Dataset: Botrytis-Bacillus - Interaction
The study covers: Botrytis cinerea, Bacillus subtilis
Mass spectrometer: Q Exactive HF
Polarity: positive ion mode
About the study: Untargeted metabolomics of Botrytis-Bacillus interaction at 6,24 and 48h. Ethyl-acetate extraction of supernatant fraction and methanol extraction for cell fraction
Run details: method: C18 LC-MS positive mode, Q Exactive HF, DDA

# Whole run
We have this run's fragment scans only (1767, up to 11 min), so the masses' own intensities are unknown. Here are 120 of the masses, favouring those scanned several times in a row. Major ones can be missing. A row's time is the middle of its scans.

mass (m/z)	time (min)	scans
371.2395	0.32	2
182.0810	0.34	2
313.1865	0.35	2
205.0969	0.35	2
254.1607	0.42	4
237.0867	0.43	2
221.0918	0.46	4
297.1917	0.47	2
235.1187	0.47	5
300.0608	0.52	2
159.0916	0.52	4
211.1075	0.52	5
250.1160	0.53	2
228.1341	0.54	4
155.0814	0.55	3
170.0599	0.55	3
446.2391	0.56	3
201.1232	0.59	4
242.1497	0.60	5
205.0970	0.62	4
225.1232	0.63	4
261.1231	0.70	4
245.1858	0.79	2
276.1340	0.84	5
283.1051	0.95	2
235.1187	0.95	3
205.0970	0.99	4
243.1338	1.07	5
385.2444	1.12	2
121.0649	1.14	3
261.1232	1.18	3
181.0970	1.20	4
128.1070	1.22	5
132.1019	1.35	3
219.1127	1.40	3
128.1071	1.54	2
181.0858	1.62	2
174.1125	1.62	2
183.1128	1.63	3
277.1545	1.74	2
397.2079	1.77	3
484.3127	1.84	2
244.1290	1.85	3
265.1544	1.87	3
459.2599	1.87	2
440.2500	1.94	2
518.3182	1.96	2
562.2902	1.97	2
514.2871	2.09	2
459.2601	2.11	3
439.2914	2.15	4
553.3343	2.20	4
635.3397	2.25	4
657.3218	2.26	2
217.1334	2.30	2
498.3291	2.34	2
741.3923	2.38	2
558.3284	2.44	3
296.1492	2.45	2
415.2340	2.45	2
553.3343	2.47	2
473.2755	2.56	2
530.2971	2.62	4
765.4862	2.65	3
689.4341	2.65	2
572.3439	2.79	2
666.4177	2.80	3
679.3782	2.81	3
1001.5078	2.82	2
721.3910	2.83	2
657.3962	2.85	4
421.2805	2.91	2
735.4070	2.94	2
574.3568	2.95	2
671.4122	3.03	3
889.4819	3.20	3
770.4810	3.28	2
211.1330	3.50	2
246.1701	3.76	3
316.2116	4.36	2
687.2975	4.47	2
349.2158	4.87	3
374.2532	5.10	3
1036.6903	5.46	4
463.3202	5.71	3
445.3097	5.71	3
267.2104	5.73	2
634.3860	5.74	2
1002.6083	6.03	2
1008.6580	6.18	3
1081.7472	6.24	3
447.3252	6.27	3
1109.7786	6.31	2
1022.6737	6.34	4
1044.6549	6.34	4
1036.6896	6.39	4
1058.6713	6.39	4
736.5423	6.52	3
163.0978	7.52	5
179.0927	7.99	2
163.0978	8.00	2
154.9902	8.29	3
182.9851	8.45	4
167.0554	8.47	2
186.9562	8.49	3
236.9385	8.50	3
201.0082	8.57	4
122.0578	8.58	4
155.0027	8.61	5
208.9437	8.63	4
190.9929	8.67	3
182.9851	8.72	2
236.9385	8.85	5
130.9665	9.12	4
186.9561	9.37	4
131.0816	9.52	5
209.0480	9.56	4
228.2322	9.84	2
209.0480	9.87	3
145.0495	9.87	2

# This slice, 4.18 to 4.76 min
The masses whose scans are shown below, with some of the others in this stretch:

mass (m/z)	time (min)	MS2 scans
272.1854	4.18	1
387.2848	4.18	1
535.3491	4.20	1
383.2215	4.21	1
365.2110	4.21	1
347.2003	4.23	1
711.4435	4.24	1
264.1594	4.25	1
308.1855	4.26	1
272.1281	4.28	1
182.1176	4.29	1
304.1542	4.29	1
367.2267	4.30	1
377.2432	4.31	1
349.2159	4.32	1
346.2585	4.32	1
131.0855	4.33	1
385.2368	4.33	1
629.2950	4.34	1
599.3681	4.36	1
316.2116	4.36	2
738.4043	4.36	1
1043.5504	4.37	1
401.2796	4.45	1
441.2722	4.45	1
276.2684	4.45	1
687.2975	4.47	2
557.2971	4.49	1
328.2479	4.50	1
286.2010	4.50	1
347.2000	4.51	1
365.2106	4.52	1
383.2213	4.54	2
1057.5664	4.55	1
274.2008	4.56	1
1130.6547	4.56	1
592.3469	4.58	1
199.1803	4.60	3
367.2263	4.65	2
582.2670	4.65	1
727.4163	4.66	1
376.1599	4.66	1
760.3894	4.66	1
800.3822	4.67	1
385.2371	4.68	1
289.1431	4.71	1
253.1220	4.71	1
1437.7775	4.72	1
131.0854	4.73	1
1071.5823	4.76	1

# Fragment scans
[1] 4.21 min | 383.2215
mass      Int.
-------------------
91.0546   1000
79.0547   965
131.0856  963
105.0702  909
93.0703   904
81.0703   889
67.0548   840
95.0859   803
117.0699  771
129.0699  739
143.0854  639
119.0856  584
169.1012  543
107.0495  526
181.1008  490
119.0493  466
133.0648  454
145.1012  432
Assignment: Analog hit: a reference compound | CC1CC(O)C2(CO)C(CO)=CCCC2C12CC(c1ccoc1)OC2=O | [M+H-2H2O]+ | delta +56.0626 | +C4H8. 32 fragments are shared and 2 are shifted. That gives C24H31O4+. The formula is firmer than the structure.
Assigned peaks: 67.0548 C5H7+; 79.0547 C6H7+; 81.0703 C6H9+; 91.0546 C7H7+; 93.0703 C7H9+; 105.0702 C8H9+; 117.0699 C9H9+; 119.0856 C9H11+; 129.0699 C10H9+; 131.0856 C10H11+; 133.0648 C9H9O+; 143.0854 C11H11+; 145.1012 C11H13+; 169.1012 C13H13+; 181.1008 C14H13+

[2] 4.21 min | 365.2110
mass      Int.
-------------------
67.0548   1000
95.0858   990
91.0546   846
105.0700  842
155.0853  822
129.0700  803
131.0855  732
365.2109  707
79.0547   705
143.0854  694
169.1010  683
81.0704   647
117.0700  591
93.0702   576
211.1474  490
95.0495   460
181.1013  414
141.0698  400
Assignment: Composition C24H29O3+; not identified further. Confidence 1.00.
Assigned peaks: 67.0548 C5H7+; 79.0547 C6H7+; 81.0704 C6H9+; 91.0546 C7H7+; 93.0702 C7H9+; 95.0495 C6H7O+; 95.0858 C7H11+; 105.0700 C8H9+; 117.0700 C9H9+; 129.0700 C10H9+; 131.0855 C10H11+; 141.0698 C11H9+; 143.0854 C11H11+; 155.0853 C12H11+; 169.1010 C13H13+; 181.1013 C14H13+; 211.1474 C16H19+; 365.2109 C24H29O3+ precursor

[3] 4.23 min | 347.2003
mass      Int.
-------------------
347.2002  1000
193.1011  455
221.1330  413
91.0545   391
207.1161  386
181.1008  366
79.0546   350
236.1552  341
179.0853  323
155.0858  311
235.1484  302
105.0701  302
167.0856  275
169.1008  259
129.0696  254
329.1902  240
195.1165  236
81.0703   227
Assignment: Composition C24H27O2+; not identified further. Confidence 0.99.
Assigned peaks: 79.0546 C6H7+; 81.0703 C6H9+; 91.0545 C7H7+; 105.0701 C8H9+; 129.0696 C10H9+; 155.0858 C12H11+; 167.0856 C13H11+; 169.1008 C13H13+; 179.0853 C14H11+; 181.1008 C14H13+; 193.1011 C15H13+; 195.1165 C15H15+; 207.1161 C16H15+; 221.1330 C17H17+; 235.1484 C18H19+; 329.1902 C24H25O+ (H2O lost); 347.2002 C24H27O2+ precursor

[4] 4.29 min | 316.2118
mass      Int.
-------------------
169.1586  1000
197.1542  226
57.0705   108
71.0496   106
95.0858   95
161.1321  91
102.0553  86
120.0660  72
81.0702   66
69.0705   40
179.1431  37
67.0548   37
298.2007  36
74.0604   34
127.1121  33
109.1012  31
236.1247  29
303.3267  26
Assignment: Composition C16H30NO5+; not identified further. Confidence 1.00. Class: Carboxylic acids and derivatives.
Assigned peaks: 57.0705 C4H9+; 69.0705 C5H9+; 71.0496 C4H7O+; 81.0702 C6H9+; 95.0858 C7H11+; 102.0553 C4H8NO2+; 120.0660 C4H10NO3+; 161.1321 C12H17+; 169.1586 C11H21O+; 197.1542 C12H21O2+

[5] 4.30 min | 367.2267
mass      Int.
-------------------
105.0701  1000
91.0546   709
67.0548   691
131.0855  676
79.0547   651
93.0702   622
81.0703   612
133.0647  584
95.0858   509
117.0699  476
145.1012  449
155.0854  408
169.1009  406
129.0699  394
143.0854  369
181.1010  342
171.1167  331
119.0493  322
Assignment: Composition C24H31O3+; not identified further. Confidence 1.00.
Assigned peaks: 67.0548 C5H7+; 79.0547 C6H7+; 81.0703 C6H9+; 91.0546 C7H7+; 93.0702 C7H9+; 95.0858 C7H11+; 105.0701 C8H9+; 117.0699 C9H9+; 119.0493 C8H7O+; 129.0699 C10H9+; 131.0855 C10H11+; 133.0647 C9H9O+; 143.0854 C11H11+; 145.1012 C11H13+; 155.0854 C12H11+; 169.1009 C13H13+; 171.1167 C13H15+; 181.1010 C14H13+

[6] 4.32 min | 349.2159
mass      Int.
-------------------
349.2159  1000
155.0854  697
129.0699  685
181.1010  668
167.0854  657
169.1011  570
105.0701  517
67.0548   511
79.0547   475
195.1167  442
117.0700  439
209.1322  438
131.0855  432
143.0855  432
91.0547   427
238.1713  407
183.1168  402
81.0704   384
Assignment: Composition C24H29O2+; not identified further. Confidence 0.99.
Assigned peaks: 67.0548 C5H7+; 79.0547 C6H7+; 81.0704 C6H9+; 91.0547 C7H7+; 105.0701 C8H9+; 117.0700 C9H9+; 129.0699 C10H9+; 131.0855 C10H11+; 143.0855 C11H11+; 155.0854 C12H11+; 167.0854 C13H11+; 169.1011 C13H13+; 181.1010 C14H13+; 183.1168 C14H15+; 195.1167 C15H15+; 209.1322 C16H17+; 238.1713 C18H22+•; 349.2159 C24H29O2+ precursor

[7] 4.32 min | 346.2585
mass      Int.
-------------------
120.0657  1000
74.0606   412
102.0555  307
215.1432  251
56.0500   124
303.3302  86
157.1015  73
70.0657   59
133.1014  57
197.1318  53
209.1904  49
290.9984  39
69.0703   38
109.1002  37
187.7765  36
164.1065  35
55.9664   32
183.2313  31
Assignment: C18H36NO5+; most likely C18H35NO5 as [M+H]+. No structure assigned. Confidence 0.98.
Assigned peaks: 56.0500 C3H6N+; 70.0657 C4H8N+; 74.0606 C3H8NO+; 102.0555 C4H8NO2+; 120.0657 C4H10NO3+; 133.1014 C10H13+; 157.1015 C12H13+; 209.1904 C14H25O+; 215.1432 C15H19O+

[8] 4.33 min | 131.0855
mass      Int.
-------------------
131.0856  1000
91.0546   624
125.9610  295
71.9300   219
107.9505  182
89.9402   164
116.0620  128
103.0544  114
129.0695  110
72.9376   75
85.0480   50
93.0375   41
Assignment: Composition C10H11+; not identified further. May be an in-source fragment.

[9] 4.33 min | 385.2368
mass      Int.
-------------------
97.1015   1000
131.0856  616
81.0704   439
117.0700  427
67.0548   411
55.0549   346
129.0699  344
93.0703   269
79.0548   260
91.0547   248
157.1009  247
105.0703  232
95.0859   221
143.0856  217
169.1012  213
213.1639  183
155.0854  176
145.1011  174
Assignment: Composition C24H33O4+; not identified further. Confidence 1.00.
Assigned peaks: 55.0549 C4H7+; 67.0548 C5H7+; 79.0548 C6H7+; 81.0704 C6H9+; 91.0547 C7H7+; 93.0703 C7H9+; 95.0859 C7H11+; 97.1015 C7H13+; 105.0703 C8H9+; 117.0700 C9H9+; 129.0699 C10H9+; 131.0856 C10H11+; 143.0856 C11H11+; 145.1011 C11H13+; 155.0854 C12H11+; 157.1009 C12H13+; 169.1012 C13H13+; 213.1639 C16H21+

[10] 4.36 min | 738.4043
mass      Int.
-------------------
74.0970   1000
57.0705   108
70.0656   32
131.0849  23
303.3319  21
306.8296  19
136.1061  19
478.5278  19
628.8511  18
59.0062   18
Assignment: Low-mass fragments fit 74.0970 C4H12N+. Tentative formulas, best first: C38H60NO13+, score 0.10.

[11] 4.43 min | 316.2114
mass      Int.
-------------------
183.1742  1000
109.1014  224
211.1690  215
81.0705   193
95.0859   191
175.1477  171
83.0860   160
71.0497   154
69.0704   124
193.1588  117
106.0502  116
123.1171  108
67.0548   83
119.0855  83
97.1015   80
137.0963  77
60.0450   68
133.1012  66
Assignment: C16H30NO5+; most likely C16H29NO5 as [M+H]+. No structure assigned. Confidence 0.93.
Assigned peaks: 60.0450 C2H6NO+; 67.0548 C5H7+; 69.0704 C5H9+; 71.0497 C4H7O+; 81.0705 C6H9+; 83.0860 C6H11+; 95.0859 C7H11+; 97.1015 C7H13+; 106.0502 C3H8NO3+; 109.1014 C8H13+; 119.0855 C9H11+; 123.1171 C9H15+; 133.1012 C10H13+; 137.0963 C9H13O+; 175.1477 C13H19+; 183.1742 C12H23O+; 193.1588 C13H21O+; 211.1690 C13H23O2+

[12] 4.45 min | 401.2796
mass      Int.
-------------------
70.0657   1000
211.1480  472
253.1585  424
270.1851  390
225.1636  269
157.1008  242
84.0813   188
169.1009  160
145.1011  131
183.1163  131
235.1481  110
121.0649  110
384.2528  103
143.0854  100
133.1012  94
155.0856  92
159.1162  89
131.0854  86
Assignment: Tentative composition C24H37N2O3+. Confidence 0.74.
Assigned peaks: 70.0657 C4H8N+; 84.0813 C5H10N+; 121.0649 C8H9O+; 131.0854 C10H11+; 133.1012 C10H13+; 143.0854 C11H11+; 145.1011 C11H13+; 155.0856 C12H11+; 157.1008 C12H13+; 159.1162 C12H15+; 169.1009 C13H13+; 183.1163 C14H15+; 211.1480 C16H19+; 225.1636 C17H21+; 253.1585 C18H21O+; 270.1851 C18H24NO+; 384.2528 C24H34NO3+ (NH3 lost)

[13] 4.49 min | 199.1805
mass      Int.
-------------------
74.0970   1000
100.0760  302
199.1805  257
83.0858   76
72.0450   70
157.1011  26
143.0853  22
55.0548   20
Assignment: C11H23N2O+; most likely C11H22N2O as [M+H]+. No structure assigned. Confidence 0.96. Class: Organic carbonic acids and derivatives.
Assigned peaks: 72.0450 C3H6NO+; 74.0970 C4H12N+; 83.0858 C6H11+; 100.0760 C5H10NO+ (C6H13N lost); 199.1805 C11H23N2O+ precursor
Structure candidates for C11H22N2O [M+H]+, most likely first: 3-cyclohexyl-1,1-diethylurea, CCN(CC)C(=O)NC1CCCCC1, p=20%; none of these, p=80%

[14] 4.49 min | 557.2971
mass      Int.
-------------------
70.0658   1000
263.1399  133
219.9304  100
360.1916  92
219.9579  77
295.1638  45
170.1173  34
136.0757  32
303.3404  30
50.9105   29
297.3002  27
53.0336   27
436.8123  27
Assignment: C29H41N4O7+; most likely C29H40N4O7 as [M+H]+. No structure assigned. Confidence 0.96.
Assigned peaks: 70.0658 C4H8N+; 263.1399 C14H19N2O3+; 360.1916 C19H26N3O4+

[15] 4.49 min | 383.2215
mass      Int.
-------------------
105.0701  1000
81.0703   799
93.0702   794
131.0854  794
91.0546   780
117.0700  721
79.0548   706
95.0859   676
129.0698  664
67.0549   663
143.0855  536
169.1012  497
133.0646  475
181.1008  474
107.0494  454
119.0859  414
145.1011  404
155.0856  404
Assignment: Composition C24H31O4+; not identified further. Confidence 1.00.
Assigned peaks: 67.0549 C5H7+; 79.0548 C6H7+; 81.0703 C6H9+; 91.0546 C7H7+; 93.0702 C7H9+; 95.0859 C7H11+; 105.0701 C8H9+; 107.0494 C7H7O+; 117.0700 C9H9+; 119.0859 C9H11+; 129.0698 C10H9+; 131.0854 C10H11+; 133.0646 C9H9O+; 143.0855 C11H11+; 145.1011 C11H13+; 155.0856 C12H11+; 169.1012 C13H13+; 181.1008 C14H13+

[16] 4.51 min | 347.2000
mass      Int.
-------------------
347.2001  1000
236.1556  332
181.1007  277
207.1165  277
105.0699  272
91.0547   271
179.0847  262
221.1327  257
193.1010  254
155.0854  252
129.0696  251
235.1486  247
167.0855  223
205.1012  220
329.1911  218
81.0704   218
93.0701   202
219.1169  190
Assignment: Composition C24H27O2+; not identified further. Confidence 0.98.
Assigned peaks: 81.0704 C6H9+; 91.0547 C7H7+; 93.0701 C7H9+; 105.0699 C8H9+; 129.0696 C10H9+; 155.0854 C12H11+; 167.0855 C13H11+; 181.1007 C14H13+; 193.1010 C15H13+; 205.1012 C16H13+; 207.1165 C16H15+; 219.1169 C17H15+; 221.1327 C17H17+; 235.1486 C18H19+; 236.1556 C18H20+•; 329.1911 C24H25O+ (H2O lost); 347.2001 C24H27O2+ precursor

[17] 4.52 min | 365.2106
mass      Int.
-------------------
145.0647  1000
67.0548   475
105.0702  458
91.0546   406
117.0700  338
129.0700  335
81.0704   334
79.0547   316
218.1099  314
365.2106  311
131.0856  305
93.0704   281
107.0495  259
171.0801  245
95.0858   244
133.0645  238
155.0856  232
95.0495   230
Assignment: Composition C24H29O3+; not identified further. Confidence 0.91.
Assigned peaks: 67.0548 C5H7+; 79.0547 C6H7+; 81.0704 C6H9+; 91.0546 C7H7+; 93.0704 C7H9+; 95.0495 C6H7O+; 95.0858 C7H11+; 105.0702 C8H9+; 107.0495 C7H7O+; 117.0700 C9H9+; 129.0700 C10H9+; 131.0856 C10H11+; 133.0645 C9H9O+; 145.0647 C10H9O+; 155.0856 C12H11+; 171.0801 C12H11O+; 218.1099 C17H14+•; 365.2106 C24H29O3+ precursor

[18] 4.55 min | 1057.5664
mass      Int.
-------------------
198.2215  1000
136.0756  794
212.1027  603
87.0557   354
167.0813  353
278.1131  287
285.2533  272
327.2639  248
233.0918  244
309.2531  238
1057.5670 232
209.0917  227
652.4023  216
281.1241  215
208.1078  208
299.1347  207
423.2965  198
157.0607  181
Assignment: Composition C49H77N12O14+; not identified further. Confidence 1.00.
Assigned peaks: 87.0557 C3H7N2O+; 136.0756 C8H10NO+; 157.0607 C6H9N2O3+; 167.0813 C8H11N2O2+; 198.2215 C13H28N+; 208.1078 C10H14N3O2+; 209.0917 C10H13N2O3+; 212.1027 C9H14N3O3+; 233.0918 C12H13N2O3+; 278.1131 C13H16N3O4+; 285.2533 C16H33N2O2+; 309.2531 C18H33N2O2+; 327.2639 C18H35N2O3+; 1057.5670 C49H77N12O14+ precursor

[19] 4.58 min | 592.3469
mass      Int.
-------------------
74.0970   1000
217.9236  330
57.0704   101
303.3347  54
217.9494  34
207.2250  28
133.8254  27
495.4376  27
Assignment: Low-mass fragments fit 74.0970 C4H12N+, 57.0704 C4H9+.

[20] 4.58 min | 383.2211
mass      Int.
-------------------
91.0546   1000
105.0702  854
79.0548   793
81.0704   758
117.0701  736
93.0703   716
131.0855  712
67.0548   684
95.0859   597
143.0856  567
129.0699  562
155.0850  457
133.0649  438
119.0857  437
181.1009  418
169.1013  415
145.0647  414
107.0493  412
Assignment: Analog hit: Resibufogenin | CC12CCC(O)CC1CCC1C2CCC2(C)C(c3ccc(=O)oc3)CC3OC312 | [M+H]+ | delta -2.0157 | -H2. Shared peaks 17, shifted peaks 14. That gives C24H30O4 ([M+H]+). The scaffold is a hypothesis.
Assigned peaks: 67.0548 C5H7+; 79.0548 C6H7+; 81.0704 C6H9+; 91.0546 C7H7+; 93.0703 C7H9+; 95.0859 C7H11+; 105.0702 C8H9+; 107.0493 C7H7O+; 117.0701 C9H9+; 119.0857 C9H11+; 129.0699 C10H9+; 131.0855 C10H11+; 133.0649 C9H9O+; 143.0856 C11H11+; 155.0850 C12H11+; 169.1013 C13H13+; 181.1009 C14H13+

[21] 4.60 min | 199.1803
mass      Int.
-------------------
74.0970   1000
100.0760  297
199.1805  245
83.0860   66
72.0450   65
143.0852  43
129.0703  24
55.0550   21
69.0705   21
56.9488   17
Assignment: C11H23N2O+; most likely C11H22N2O as [M+H]+. No structure assigned. Confidence 0.96.
Assigned peaks: 72.0450 C3H6NO+; 74.0970 C4H12N+; 83.0860 C6H11+; 100.0760 C5H10NO+ (C6H13N lost); 199.1805 C11H23N2O+ precursor
Structure candidates for C11H22N2O [M+H]+, most likely first: 3-cyclohexyl-1,1-diethylurea, CCN(CC)C(=O)NC1CCCCC1, p=20%; none of these, p=80%

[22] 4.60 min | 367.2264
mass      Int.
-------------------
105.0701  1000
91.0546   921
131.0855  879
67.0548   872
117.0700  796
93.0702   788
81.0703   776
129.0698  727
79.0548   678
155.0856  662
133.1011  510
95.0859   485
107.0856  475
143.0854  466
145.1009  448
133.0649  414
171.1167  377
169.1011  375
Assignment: Composition C24H31O3+; not identified further. Confidence 1.00.
Assigned peaks: 67.0548 C5H7+; 79.0548 C6H7+; 81.0703 C6H9+; 91.0546 C7H7+; 93.0702 C7H9+; 95.0859 C7H11+; 105.0701 C8H9+; 107.0856 C8H11+; 117.0700 C9H9+; 129.0698 C10H9+; 131.0855 C10H11+; 133.0649 C9H9O+; 133.1011 C10H13+; 143.0854 C11H11+; 145.1009 C11H13+; 155.0856 C12H11+; 169.1011 C13H13+; 171.1167 C13H15+

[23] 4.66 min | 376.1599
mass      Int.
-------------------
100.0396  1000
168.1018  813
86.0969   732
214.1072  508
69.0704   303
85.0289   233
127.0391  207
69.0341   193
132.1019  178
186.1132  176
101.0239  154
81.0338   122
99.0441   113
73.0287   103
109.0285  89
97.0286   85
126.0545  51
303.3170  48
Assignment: Composition C16H26NO9+; not identified further. Confidence 0.99.
Assigned peaks: 69.0341 C4H5O+; 69.0704 C5H9+; 73.0287 C3H5O2+; 81.0338 C5H5O+; 85.0289 C4H5O2+; 86.0969 C5H12N+; 97.0286 C5H5O2+; 99.0441 C5H7O2+; 100.0396 C4H6NO2+; 101.0239 C4H5O3+; 109.0285 C6H5O2+; 126.0545 C6H8NO2+; 127.0391 C6H7O3+; 132.1019 C6H14NO2+; 168.1018 C9H14NO2+; 186.1132 C9H16NO3+; 214.1072 C10H16NO4+

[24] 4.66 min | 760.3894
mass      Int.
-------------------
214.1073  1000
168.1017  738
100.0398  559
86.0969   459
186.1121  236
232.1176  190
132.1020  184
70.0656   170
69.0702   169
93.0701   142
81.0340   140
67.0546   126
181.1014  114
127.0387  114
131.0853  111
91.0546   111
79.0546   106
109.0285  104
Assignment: Tentative composition C40H58NO13+. Confidence 0.61.
Assigned peaks: 67.0546 C5H7+; 69.0702 C5H9+; 70.0656 C4H8N+; 79.0546 C6H7+; 81.0340 C5H5O+; 86.0969 C5H12N+; 91.0546 C7H7+; 93.0701 C7H9+; 100.0398 C4H6NO2+; 109.0285 C6H5O2+; 127.0387 C6H7O3+; 131.0853 C10H11+; 132.1020 C6H14NO2+; 168.1017 C9H14NO2+; 181.1014 C14H13+; 186.1121 C9H16NO3+; 214.1073 C10H16NO4+; 232.1176 C10H18NO5+

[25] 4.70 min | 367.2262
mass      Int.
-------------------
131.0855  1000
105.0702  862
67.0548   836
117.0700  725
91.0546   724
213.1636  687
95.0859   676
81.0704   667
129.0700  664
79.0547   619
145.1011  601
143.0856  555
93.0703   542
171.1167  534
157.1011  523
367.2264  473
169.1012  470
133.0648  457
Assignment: Composition C24H31O3+; not identified further. Confidence 1.00.
Assigned peaks: 67.0548 C5H7+; 79.0547 C6H7+; 81.0704 C6H9+; 91.0546 C7H7+; 93.0703 C7H9+; 95.0859 C7H11+; 105.0702 C8H9+; 117.0700 C9H9+; 129.0700 C10H9+; 131.0855 C10H11+; 133.0648 C9H9O+; 143.0856 C11H11+; 145.1011 C11H13+; 157.1011 C12H13+; 169.1012 C13H13+; 171.1167 C13H15+; 213.1636 C16H21+; 367.2264 C24H31O3+ precursor

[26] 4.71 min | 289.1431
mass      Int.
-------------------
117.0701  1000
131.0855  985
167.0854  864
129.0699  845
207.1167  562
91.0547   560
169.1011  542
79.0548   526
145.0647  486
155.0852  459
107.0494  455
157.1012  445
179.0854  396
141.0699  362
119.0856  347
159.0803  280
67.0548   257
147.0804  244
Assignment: Composition C17H21O4+; not identified further. Confidence 1.00.
Assigned peaks: 67.0548 C5H7+; 79.0548 C6H7+; 91.0547 C7H7+; 107.0494 C7H7O+; 117.0701 C9H9+; 119.0856 C9H11+; 129.0699 C10H9+; 131.0855 C10H11+; 141.0699 C11H9+; 145.0647 C10H9O+; 147.0804 C10H11O+; 155.0852 C12H11+; 157.1012 C12H13+; 159.0803 C11H11O+; 167.0854 C13H11+; 169.1011 C13H13+; 179.0854 C14H11+; 207.1167 C16H15+

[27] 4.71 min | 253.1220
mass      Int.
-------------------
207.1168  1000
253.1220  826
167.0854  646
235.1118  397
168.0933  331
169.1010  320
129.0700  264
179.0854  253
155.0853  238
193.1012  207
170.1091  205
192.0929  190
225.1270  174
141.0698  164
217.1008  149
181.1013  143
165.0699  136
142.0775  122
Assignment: Composition C17H17O2+; not identified further. Confidence 0.99.
Assigned peaks: 129.0700 C10H9+; 141.0698 C11H9+; 142.0775 C11H10+•; 155.0853 C12H11+ (C5H6O2 lost); 165.0699 C13H9+ (C4H8O2 lost); 167.0854 C13H11+ (C4H6O2 lost); 168.0933 C13H12+•; 169.1010 C13H13+ (C4H4O2 lost); 170.1091 C13H14+•; 179.0854 C14H11+ (C3H6O2 lost); 181.1013 C14H13+ (C3H4O2 lost); 192.0929 C15H12+•; 193.1012 C15H13+ (C2H4O2 lost); 207.1168 C16H15+ (CH2O2 lost); 217.1008 C17H13+ (2 H2O lost); 225.1270 C16H17O+ (CO lost); 235.1118 C17H15O+ (H2O lost); 253.1220 C17H17O2+ precursor

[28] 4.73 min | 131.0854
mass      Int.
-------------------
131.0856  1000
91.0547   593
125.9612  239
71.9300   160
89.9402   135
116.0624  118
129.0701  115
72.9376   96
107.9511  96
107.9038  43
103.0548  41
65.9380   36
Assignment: Composition C10H11+; not identified further.

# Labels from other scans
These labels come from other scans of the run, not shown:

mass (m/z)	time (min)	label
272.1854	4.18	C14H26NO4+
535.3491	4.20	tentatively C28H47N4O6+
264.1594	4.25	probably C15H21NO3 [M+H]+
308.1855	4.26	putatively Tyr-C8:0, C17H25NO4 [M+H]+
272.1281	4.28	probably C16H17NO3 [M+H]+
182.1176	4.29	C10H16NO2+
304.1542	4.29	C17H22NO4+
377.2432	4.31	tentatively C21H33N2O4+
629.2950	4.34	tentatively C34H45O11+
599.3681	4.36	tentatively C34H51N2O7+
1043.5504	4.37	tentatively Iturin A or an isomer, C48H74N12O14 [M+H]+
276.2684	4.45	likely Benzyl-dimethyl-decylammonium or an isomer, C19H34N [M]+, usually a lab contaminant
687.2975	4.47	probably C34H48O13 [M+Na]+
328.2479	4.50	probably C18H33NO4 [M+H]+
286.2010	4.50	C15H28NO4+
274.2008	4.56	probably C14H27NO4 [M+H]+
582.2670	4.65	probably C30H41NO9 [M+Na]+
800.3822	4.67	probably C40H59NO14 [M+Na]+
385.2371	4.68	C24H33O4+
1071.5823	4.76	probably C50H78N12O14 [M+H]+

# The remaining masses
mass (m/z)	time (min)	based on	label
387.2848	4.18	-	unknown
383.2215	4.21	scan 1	C24H31O4+
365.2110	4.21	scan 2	C24H29O3+
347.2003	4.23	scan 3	C24H27O2+
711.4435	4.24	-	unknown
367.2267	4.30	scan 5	C24H31O3+
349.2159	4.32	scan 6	C24H29O2+
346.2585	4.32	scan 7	probably C18H35NO5 [M+H]+
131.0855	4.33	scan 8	probably C10H11+
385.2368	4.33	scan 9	C24H33O4+
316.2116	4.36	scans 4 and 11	probably C16H29NO5 [M+H]+
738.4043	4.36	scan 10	unknown
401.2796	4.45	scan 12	tentatively C24H37N2O3+
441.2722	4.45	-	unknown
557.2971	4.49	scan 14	probably C29H40N4O7 [M+H]+
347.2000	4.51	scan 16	C24H27O2+
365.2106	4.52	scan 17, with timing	probably [M+H-H2O]+ of the molecule that gives 383.2213 (C24H30O4)
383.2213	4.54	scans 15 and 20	probably C24H30O4 [M+H]+
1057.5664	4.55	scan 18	C49H77N12O14+
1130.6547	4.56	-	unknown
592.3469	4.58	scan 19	unknown
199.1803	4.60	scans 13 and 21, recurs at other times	probably C11H22N2O [M+H]+ (perhaps background, or a peak's tail)
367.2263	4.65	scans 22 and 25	C24H31O3+
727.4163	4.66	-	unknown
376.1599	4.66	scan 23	C16H26NO9+
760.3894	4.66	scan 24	tentatively C40H58NO13+
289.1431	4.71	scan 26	C17H21O4+
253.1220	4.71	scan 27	C17H17O2+
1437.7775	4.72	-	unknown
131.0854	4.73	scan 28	probably C10H11+

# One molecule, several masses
- At 4.54 min, 2 masses probably come from one molecule, C24H30O4: 383.2213 [M+H]+ and 365.2106 [M+H-H2O]+.